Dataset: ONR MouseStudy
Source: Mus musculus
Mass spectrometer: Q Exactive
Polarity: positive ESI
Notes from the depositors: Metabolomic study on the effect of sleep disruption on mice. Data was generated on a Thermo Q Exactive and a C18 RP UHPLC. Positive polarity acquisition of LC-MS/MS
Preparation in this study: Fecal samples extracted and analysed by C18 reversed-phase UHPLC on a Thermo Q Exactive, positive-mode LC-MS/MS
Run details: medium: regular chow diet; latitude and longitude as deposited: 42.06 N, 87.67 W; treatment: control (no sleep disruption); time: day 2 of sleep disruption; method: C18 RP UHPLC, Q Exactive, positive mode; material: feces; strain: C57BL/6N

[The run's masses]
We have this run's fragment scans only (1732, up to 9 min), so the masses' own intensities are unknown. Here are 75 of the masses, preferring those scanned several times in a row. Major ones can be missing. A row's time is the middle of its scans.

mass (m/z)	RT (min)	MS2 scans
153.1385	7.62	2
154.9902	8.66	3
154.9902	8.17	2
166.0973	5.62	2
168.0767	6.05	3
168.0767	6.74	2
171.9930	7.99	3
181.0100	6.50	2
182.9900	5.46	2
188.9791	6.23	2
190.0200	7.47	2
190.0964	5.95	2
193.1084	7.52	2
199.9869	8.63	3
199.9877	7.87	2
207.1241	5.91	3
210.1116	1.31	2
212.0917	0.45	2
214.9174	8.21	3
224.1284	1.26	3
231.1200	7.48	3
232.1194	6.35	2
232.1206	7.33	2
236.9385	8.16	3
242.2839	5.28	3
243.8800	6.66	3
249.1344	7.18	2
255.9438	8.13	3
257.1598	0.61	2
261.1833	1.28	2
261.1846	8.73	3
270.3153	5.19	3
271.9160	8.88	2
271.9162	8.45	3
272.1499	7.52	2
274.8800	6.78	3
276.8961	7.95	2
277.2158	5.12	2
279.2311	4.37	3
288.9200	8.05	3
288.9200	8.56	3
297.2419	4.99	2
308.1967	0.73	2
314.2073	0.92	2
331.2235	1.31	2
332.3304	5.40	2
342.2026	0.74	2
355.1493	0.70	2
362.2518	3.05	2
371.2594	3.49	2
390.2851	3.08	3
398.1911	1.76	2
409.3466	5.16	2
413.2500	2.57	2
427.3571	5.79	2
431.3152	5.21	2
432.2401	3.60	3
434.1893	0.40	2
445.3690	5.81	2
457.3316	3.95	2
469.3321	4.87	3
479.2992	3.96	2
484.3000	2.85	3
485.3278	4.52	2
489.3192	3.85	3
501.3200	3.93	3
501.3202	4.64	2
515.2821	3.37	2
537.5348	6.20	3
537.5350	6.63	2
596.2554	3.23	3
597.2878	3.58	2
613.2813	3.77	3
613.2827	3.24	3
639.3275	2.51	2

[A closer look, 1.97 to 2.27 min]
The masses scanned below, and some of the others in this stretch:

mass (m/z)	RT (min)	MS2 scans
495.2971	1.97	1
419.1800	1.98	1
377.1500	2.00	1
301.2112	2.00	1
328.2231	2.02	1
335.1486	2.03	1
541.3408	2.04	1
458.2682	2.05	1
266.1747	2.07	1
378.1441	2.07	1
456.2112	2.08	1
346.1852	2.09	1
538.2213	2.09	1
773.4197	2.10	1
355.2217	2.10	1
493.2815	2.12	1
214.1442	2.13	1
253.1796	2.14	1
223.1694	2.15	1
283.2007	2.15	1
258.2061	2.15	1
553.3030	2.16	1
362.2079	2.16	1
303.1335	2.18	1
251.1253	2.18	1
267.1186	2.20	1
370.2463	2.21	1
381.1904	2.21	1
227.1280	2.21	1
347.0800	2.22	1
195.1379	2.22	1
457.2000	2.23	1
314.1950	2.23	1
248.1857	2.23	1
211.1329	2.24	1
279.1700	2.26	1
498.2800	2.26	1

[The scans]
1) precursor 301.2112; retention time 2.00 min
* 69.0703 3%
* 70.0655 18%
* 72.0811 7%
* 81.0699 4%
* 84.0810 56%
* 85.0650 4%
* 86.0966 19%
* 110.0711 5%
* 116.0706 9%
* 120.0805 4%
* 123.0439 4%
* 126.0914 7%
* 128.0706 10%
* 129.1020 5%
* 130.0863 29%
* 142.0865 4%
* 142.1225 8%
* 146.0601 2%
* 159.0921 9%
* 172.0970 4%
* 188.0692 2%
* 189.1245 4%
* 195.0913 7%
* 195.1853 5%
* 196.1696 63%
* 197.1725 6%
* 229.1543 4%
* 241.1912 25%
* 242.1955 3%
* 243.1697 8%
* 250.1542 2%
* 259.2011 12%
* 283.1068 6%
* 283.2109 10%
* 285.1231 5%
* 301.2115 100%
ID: Ion C15H29N2O4+, likely [M+H]+ of C15H28N2O4; structure open. Likely class: Carboxylic acids and derivatives.
Fragment ions:
  301.2115 C15H29N2O4+ (precursor)
  259.2011 C13H27N2O3+
  243.1697 C12H23N2O3+
  241.1912 C13H25N2O2+
  229.1543 C11H21N2O3+
  196.1696 C12H22NO+
  195.1853 C12H23N2+
  189.1245 C8H17N2O3+
  172.0970 C8H14NO3+
  159.0921 C10H11N2+
  142.1225 C8H16NO+
  142.0865 C7H12NO2+
  130.0863 C6H12NO2+
  129.1020 C6H13N2O+
  128.0706 C6H10NO2+
  126.0914 C7H12NO+
  123.0439 C7H7O2+
  120.0805 C8H10N+
  116.0706 C5H10NO2+
  86.0966 C5H12N+
  85.0650 C5H9O+
  84.0810 C5H10N+
  81.0699 C6H9+
  72.0811 C4H10N+
  70.0655 C4H8N+
  69.0703 C5H9+
Ranked candidates for C15H28N2O4 [M+H]+:
  CCCCCCC(=O)NCCCCC(NC(C)=O)C(=O)O (in silico) (15%)
  CC(=O)CCCCCNCCCCC(NC(C)=O)C(=O)O (in silico) (3%)
  not listed (82%)

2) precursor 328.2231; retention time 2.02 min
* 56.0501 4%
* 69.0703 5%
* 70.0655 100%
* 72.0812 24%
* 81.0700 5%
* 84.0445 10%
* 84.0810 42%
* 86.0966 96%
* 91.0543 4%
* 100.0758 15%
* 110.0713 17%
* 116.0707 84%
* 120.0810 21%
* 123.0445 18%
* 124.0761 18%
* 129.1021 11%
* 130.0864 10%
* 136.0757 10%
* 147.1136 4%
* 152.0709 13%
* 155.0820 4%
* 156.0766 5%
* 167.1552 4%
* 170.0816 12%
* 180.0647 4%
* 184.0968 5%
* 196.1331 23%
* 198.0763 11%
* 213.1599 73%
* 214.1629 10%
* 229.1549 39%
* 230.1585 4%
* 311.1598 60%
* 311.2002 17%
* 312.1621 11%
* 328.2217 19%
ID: Ion C16H30N3O4+, likely [M+H]+ of C16H29N3O4; structure open.
Fragment ions:
  328.2217 C16H30N3O4+ (precursor)
  229.1549 C11H21N2O3+
  213.1599 C11H21N2O2+
  198.0763 C9H12NO4+
  196.1331 C11H18NO2+
  184.0968 C9H14NO3+
  180.0647 C9H10NO3+
  170.0816 C8H12NO3+
  156.0766 C6H10N3O2+
  152.0709 C8H10NO2+
  147.1136 C6H15N2O2+
  136.0757 C8H10NO+
  130.0864 C6H12NO2+
  129.1021 C6H13N2O+
  124.0761 C7H10NO+
  123.0445 C7H7O2+
  120.0810 C8H10N+
  116.0707 C5H10NO2+
  110.0713 C5H8N3+
  100.0758 C5H10NO+
  91.0543 C7H7+
  86.0966 C5H12N+
  84.0810 C5H10N+
  84.0445 C4H6NO+
  81.0700 C6H9+
  72.0812 C4H10N+
  70.0655 C4H8N+
  69.0703 C5H9+
  56.0501 C3H6N+
Ranked candidates for C16H29N3O4 [M+H]+:
  Leu-Val-Pro, CC(C)CC(N)C(=O)NC(C(=O)N1CCCC1C(=O)O)C(C)C (6%)
  Ile-Val-Pro, CCC(C)C(N)C(=O)NC(C(=O)N1CCCC1C(=O)O)C(C)C (5%)
  not listed (89%)

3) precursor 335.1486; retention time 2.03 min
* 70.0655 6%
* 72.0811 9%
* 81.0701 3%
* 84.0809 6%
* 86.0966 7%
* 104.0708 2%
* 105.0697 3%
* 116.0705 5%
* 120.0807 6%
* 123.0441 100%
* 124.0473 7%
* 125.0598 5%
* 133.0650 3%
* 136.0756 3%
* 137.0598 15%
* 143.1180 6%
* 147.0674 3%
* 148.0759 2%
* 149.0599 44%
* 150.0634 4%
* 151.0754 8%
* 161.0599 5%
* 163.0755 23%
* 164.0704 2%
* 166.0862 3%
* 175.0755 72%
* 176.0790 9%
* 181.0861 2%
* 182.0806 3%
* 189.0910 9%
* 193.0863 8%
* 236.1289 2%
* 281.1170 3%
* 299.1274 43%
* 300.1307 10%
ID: Ion C18H23O6+, likely [M+H]+ of C18H22O6; structure open.
Fragment ions:
  299.1274 C18H19O4+
  193.0863 C11H13O3+
  189.0910 C12H13O2+
  175.0755 C11H11O2+
  163.0755 C10H11O2+
  161.0599 C10H9O2+
  151.0754 C9H11O2+
  149.0599 C9H9O2+
  137.0598 C8H9O2+
  125.0598 C7H9O2+
  123.0441 C7H7O2+

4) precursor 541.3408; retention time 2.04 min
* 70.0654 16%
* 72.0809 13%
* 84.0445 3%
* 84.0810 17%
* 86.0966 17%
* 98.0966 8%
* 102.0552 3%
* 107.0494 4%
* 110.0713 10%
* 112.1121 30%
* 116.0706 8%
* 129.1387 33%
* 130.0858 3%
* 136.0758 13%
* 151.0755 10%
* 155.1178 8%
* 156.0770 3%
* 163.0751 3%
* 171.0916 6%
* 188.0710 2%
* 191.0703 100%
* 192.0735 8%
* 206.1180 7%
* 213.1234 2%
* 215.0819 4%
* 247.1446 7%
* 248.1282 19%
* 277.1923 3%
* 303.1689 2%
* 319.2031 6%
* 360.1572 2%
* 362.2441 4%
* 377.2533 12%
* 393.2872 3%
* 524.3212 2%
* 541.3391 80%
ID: Ion C30H45N4O5+, likely [M+H]+ of C30H44N4O5; structure open.
Fragment ions:
  541.3391 C30H45N4O5+ (precursor)
  377.2533 C20H33N4O3+
  319.2031 C18H27N2O3+
  248.1282 C14H18NO3+
  247.1446 C14H19N2O2+
  206.1180 C12H16NO2+
  191.0703 C11H11O3+
  171.0916 C11H11N2+
  155.1178 C8H15N2O+
  151.0755 C9H11O2+
  136.0758 C8H10NO+
  129.1387 C7H17N2+
  116.0706 C5H10NO2+
  112.1121 C7H14N+
  110.0713 C5H8N3+
  98.0966 C6H12N+
  86.0966 C5H12N+
  84.0810 C5H10N+
  72.0809 C4H10N+
  70.0654 C4H8N+

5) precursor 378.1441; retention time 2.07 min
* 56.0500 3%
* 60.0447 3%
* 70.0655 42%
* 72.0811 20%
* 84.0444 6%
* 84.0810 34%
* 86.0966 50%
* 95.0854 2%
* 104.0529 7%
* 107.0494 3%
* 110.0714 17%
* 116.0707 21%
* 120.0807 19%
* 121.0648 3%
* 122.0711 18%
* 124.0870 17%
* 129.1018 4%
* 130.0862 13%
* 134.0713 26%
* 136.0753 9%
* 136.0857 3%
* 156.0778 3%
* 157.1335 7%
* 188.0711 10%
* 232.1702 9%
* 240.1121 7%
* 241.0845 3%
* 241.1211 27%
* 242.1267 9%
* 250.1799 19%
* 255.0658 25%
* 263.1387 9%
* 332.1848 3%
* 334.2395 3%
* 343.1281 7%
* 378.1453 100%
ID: Fragments with one fitting formula: 120.0807 C8H10N+, 116.0707 C5H10NO2+, 86.0966 C5H12N+, 84.0810 C5H10N+, 84.0444 C4H6NO+, 72.0811 C4H10N+, 70.0655 C4H8N+, 60.0447 C2H6NO+, 56.0500 C3H6N+.

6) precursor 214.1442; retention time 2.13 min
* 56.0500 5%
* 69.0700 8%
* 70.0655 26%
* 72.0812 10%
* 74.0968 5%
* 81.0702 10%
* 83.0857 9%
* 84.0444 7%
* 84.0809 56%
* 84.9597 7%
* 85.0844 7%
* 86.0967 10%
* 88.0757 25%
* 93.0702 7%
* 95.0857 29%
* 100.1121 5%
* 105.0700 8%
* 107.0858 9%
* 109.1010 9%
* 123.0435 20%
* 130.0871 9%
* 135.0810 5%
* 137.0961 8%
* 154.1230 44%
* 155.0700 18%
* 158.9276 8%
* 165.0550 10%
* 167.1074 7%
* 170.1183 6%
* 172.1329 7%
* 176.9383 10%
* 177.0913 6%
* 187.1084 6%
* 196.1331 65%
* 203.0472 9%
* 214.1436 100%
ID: The ion is C11H20NO3+.
Fragment ions:
  214.1436 C11H20NO3+ (precursor)
  196.1331 C11H18NO2+
  172.1329 C9H18NO2+
  170.1183 C9H16NO2+
  167.1074 C10H15O2+
  155.0700 C8H11O3+
  154.1230 C9H16NO+
  137.0961 C9H13O+
  135.0810 C9H11O+
  130.0871 C6H12NO2+
  109.1010 C8H13+
  107.0858 C8H11+
  105.0700 C8H9+
  100.1121 C6H14N+
  95.0857 C7H11+
  93.0702 C7H9+
  88.0757 C4H10NO+
  86.0967 C5H12N+
  84.0809 C5H10N+
  84.0444 C4H6NO+
  83.0857 C6H11+
  81.0702 C6H9+
  74.0968 C4H12N+
  72.0812 C4H10N+
  70.0655 C4H8N+
  69.0700 C5H9+
  56.0500 C3H6N+

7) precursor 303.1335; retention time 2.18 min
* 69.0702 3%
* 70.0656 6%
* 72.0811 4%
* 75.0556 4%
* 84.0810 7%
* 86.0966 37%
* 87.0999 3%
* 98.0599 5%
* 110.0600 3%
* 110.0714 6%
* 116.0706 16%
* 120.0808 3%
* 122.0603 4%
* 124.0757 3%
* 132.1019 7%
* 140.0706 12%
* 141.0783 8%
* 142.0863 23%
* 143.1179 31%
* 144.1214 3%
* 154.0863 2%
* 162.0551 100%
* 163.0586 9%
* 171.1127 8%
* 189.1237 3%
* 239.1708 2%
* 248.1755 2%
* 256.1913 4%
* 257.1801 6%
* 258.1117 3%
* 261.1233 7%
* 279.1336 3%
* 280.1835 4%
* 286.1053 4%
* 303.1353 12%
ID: Ion C16H19N2O4+, likely [M+H]+ of C16H18N2O4; structure open. This scan alone may not settle the call.
Fragment ions:
  303.1353 C16H19N2O4+ (precursor)
  261.1233 C14H17N2O3+
  171.1127 C8H15N2O2+
  162.0551 C9H8NO2+
  142.0863 C7H12NO2+
  140.0706 C7H10NO2+
  132.1019 C6H14NO2+
  116.0706 C5H10NO2+
  98.0599 C5H8NO+
  86.0966 C5H12N+
  84.0810 C5H10N+
  72.0811 C4H10N+
  70.0656 C4H8N+

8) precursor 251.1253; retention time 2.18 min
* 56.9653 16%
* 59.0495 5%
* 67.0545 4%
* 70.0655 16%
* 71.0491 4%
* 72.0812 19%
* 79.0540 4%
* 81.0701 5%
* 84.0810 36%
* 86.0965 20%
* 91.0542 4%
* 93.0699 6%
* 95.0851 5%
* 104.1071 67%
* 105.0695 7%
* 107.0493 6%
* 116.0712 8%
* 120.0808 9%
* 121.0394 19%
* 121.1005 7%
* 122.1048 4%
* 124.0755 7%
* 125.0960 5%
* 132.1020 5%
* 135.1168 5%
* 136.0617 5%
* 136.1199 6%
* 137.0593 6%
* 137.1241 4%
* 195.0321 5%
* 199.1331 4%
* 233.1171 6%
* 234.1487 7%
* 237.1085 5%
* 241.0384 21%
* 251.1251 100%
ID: Fragments with one fitting formula: 135.1168 C10H15+, 120.0808 C8H10N+, 116.0712 C5H10NO2+, 104.1071 C5H14NO+, 95.0851 C7H11+, 93.0699 C7H9+, 86.0965 C5H12N+, 84.0810 C5H10N+, 81.0701 C6H9+, 79.0540 C6H7+, 72.0812 C4H10N+, 70.0655 C4H8N+, 67.0545 C5H7+, 59.0495 C3H7O+.

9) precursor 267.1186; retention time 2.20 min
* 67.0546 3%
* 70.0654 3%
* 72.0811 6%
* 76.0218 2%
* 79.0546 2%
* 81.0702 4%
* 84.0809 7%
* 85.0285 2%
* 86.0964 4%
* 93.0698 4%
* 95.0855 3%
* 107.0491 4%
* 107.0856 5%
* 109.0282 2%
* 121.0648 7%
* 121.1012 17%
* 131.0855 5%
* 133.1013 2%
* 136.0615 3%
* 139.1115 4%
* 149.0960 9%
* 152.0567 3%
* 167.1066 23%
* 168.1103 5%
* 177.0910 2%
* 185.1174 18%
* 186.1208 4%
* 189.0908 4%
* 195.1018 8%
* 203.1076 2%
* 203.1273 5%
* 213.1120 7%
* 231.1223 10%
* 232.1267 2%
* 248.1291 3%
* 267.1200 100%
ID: Fragments with one fitting formula: 131.0855 C10H11+, 107.0856 C8H11+, 95.0855 C7H11+, 93.0698 C7H9+, 85.0285 C4H5O2+, 79.0546 C6H7+, 72.0811 C4H10N+, 70.0654 C4H8N+, 67.0546 C5H7+.

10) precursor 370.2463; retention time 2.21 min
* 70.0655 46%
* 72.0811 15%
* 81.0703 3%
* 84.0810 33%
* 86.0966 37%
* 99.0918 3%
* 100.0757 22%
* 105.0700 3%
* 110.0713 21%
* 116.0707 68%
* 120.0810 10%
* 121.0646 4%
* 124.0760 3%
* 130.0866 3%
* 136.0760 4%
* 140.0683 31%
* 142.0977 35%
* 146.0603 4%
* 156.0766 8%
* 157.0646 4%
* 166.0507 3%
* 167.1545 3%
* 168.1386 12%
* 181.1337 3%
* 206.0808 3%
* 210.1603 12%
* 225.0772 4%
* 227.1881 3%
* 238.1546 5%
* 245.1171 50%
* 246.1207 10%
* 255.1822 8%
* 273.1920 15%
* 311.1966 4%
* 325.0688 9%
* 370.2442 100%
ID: Fragments with one fitting formula: 136.0760 C8H10NO+, 120.0810 C8H10N+, 116.0707 C5H10NO2+, 86.0966 C5H12N+, 84.0810 C5H10N+, 72.0811 C4H10N+, 70.0655 C4H8N+.

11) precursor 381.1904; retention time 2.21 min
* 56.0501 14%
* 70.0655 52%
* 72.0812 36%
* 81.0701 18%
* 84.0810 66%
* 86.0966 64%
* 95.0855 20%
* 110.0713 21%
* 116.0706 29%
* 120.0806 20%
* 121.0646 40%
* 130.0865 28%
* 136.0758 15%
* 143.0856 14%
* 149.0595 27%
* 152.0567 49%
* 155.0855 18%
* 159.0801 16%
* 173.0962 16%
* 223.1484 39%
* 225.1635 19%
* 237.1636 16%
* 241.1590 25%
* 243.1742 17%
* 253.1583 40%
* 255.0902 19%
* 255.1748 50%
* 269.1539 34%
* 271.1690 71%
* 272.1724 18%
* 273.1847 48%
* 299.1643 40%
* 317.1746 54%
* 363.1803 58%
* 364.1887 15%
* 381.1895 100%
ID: Neutral losses: H2O to 363.1803, CH2O2 + H2O to 317.1746. Fragments with one fitting formula: 155.0855 C12H11+, 143.0856 C11H11+, 120.0806 C8H10N+, 116.0706 C5H10NO2+, 95.0855 C7H11+, 86.0966 C5H12N+, 84.0810 C5H10N+, 81.0701 C6H9+, 72.0812 C4H10N+, 70.0655 C4H8N+, 56.0501 C3H6N+.

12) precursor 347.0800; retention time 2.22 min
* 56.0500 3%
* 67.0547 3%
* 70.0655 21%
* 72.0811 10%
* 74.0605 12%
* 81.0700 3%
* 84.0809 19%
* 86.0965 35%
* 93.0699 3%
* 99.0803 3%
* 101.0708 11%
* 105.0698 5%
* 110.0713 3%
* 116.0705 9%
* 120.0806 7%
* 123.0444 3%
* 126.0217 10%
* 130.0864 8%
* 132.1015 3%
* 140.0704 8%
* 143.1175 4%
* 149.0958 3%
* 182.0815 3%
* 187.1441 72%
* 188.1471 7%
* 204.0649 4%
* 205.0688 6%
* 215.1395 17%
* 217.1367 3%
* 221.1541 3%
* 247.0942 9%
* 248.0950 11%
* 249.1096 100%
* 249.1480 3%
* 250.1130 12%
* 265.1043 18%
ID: Fragments with one fitting formula: 120.0806 C8H10N+, 116.0705 C5H10NO2+, 105.0698 C8H9+, 101.0708 C4H9N2O+, 86.0965 C5H12N+, 84.0809 C5H10N+, 74.0605 C3H8NO+, 72.0811 C4H10N+, 70.0655 C4H8N+.

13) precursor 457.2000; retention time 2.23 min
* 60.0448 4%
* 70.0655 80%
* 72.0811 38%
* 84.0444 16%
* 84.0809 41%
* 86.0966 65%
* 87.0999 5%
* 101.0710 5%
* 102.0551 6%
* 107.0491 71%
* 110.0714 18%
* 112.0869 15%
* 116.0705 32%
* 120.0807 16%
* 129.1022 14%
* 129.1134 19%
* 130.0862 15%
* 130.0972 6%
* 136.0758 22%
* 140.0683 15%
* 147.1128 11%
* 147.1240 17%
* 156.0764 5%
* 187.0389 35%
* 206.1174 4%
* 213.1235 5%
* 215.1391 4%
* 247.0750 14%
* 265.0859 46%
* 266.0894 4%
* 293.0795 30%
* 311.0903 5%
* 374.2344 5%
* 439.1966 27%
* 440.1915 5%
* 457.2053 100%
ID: Fragments with one fitting formula: 156.0764 C6H10N3O2+, 147.1240 C5H15N4O+, 147.1128 C6H15N2O2+, 130.0972 C5H12N3O+, 120.0807 C8H10N+, 116.0705 C5H10NO2+, 102.0551 C4H8NO2+, 101.0710 C4H9N2O+, 86.0966 C5H12N+, 84.0809 C5H10N+, 84.0444 C4H6NO+, 72.0811 C4H10N+, 70.0655 C4H8N+, 60.0448 C2H6NO+.

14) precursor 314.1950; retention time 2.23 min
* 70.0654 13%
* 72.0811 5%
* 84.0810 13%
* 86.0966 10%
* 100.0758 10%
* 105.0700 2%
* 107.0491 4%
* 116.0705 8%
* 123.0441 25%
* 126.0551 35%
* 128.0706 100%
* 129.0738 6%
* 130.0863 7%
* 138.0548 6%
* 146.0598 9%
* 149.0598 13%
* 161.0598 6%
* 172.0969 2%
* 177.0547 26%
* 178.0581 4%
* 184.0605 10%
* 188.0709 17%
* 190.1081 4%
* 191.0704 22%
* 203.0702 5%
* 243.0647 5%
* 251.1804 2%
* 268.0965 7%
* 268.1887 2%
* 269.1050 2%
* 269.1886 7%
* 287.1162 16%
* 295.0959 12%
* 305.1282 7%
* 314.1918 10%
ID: The ion is C16H28NO5+. This scan alone may not settle the call.
Fragment ions:
  190.1081 C8H16NO4+
  184.0605 C8H10NO4+
  161.0598 C10H9O2+
  149.0598 C9H9O2+
  146.0598 C9H8NO+
  138.0548 C7H8NO2+
  130.0863 C6H12NO2+
  128.0706 C6H10NO2+
  126.0551 C6H8NO2+
  123.0441 C7H7O2+
  116.0705 C5H10NO2+
  100.0758 C5H10NO+
  86.0966 C5H12N+
  84.0810 C5H10N+
  72.0811 C4H10N+
  70.0654 C4H8N+

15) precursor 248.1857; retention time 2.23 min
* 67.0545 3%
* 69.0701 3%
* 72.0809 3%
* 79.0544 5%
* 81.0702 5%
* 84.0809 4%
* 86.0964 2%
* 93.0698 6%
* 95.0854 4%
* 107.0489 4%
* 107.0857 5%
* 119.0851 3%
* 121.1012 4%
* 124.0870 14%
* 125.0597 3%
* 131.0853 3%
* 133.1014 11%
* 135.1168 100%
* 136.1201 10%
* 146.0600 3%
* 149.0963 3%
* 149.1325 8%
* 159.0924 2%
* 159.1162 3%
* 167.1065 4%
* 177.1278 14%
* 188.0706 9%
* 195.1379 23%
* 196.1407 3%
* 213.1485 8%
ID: Ion C12H26NO4+, likely [M+NH4]+ of C12H22O4; structure open.
Fragment ions:
  213.1485 C12H21O3+
  195.1379 C12H19O2+
  177.1278 C12H17O+
  149.1325 C11H17+
  135.1168 C10H15+
  133.1014 C10H13+
  107.0857 C8H11+
  93.0698 C7H9+
  81.0702 C6H9+
  79.0544 C6H7+

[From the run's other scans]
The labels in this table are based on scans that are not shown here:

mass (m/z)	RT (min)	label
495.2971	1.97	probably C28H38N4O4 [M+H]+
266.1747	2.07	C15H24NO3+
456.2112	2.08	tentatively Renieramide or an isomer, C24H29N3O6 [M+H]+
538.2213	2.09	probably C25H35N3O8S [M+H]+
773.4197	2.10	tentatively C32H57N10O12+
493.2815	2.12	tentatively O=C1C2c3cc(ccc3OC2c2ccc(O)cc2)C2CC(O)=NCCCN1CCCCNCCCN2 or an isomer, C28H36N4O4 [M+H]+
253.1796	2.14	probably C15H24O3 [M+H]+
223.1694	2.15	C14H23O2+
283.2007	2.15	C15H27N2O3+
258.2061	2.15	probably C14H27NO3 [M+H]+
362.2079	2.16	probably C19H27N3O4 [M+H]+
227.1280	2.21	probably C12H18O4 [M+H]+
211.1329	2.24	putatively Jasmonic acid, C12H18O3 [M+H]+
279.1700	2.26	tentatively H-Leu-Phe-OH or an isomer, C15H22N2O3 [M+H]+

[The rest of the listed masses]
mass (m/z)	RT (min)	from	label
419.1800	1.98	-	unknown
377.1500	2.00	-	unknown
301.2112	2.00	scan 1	probably C15H28N2O4 [M+H]+
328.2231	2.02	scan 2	probably C16H29N3O4 [M+H]+
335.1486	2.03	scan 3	probably C18H22O6 [M+H]+
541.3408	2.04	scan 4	probably C30H44N4O5 [M+H]+
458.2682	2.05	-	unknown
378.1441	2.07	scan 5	unknown
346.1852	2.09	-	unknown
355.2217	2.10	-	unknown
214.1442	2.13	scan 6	C11H20NO3+
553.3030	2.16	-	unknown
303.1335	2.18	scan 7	probably C16H18N2O4 [M+H]+
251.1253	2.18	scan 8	unknown
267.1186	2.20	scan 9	unknown
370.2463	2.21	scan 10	unknown
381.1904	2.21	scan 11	unknown
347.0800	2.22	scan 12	unknown
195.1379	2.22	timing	probably [M+H-2H2O]+ of the molecule that gives 248.1857 (C12H22O4)
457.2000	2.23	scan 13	unknown
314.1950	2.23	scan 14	probably C16H28NO5+
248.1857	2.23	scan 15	probably C12H22O4 [M+NH4]+
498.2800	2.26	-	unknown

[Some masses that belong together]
- At 2.23 min, 2 masses probably come from one molecule, C12H22O4: 248.1857 [M+NH4]+ and 195.1379 [M+H-2H2O]+.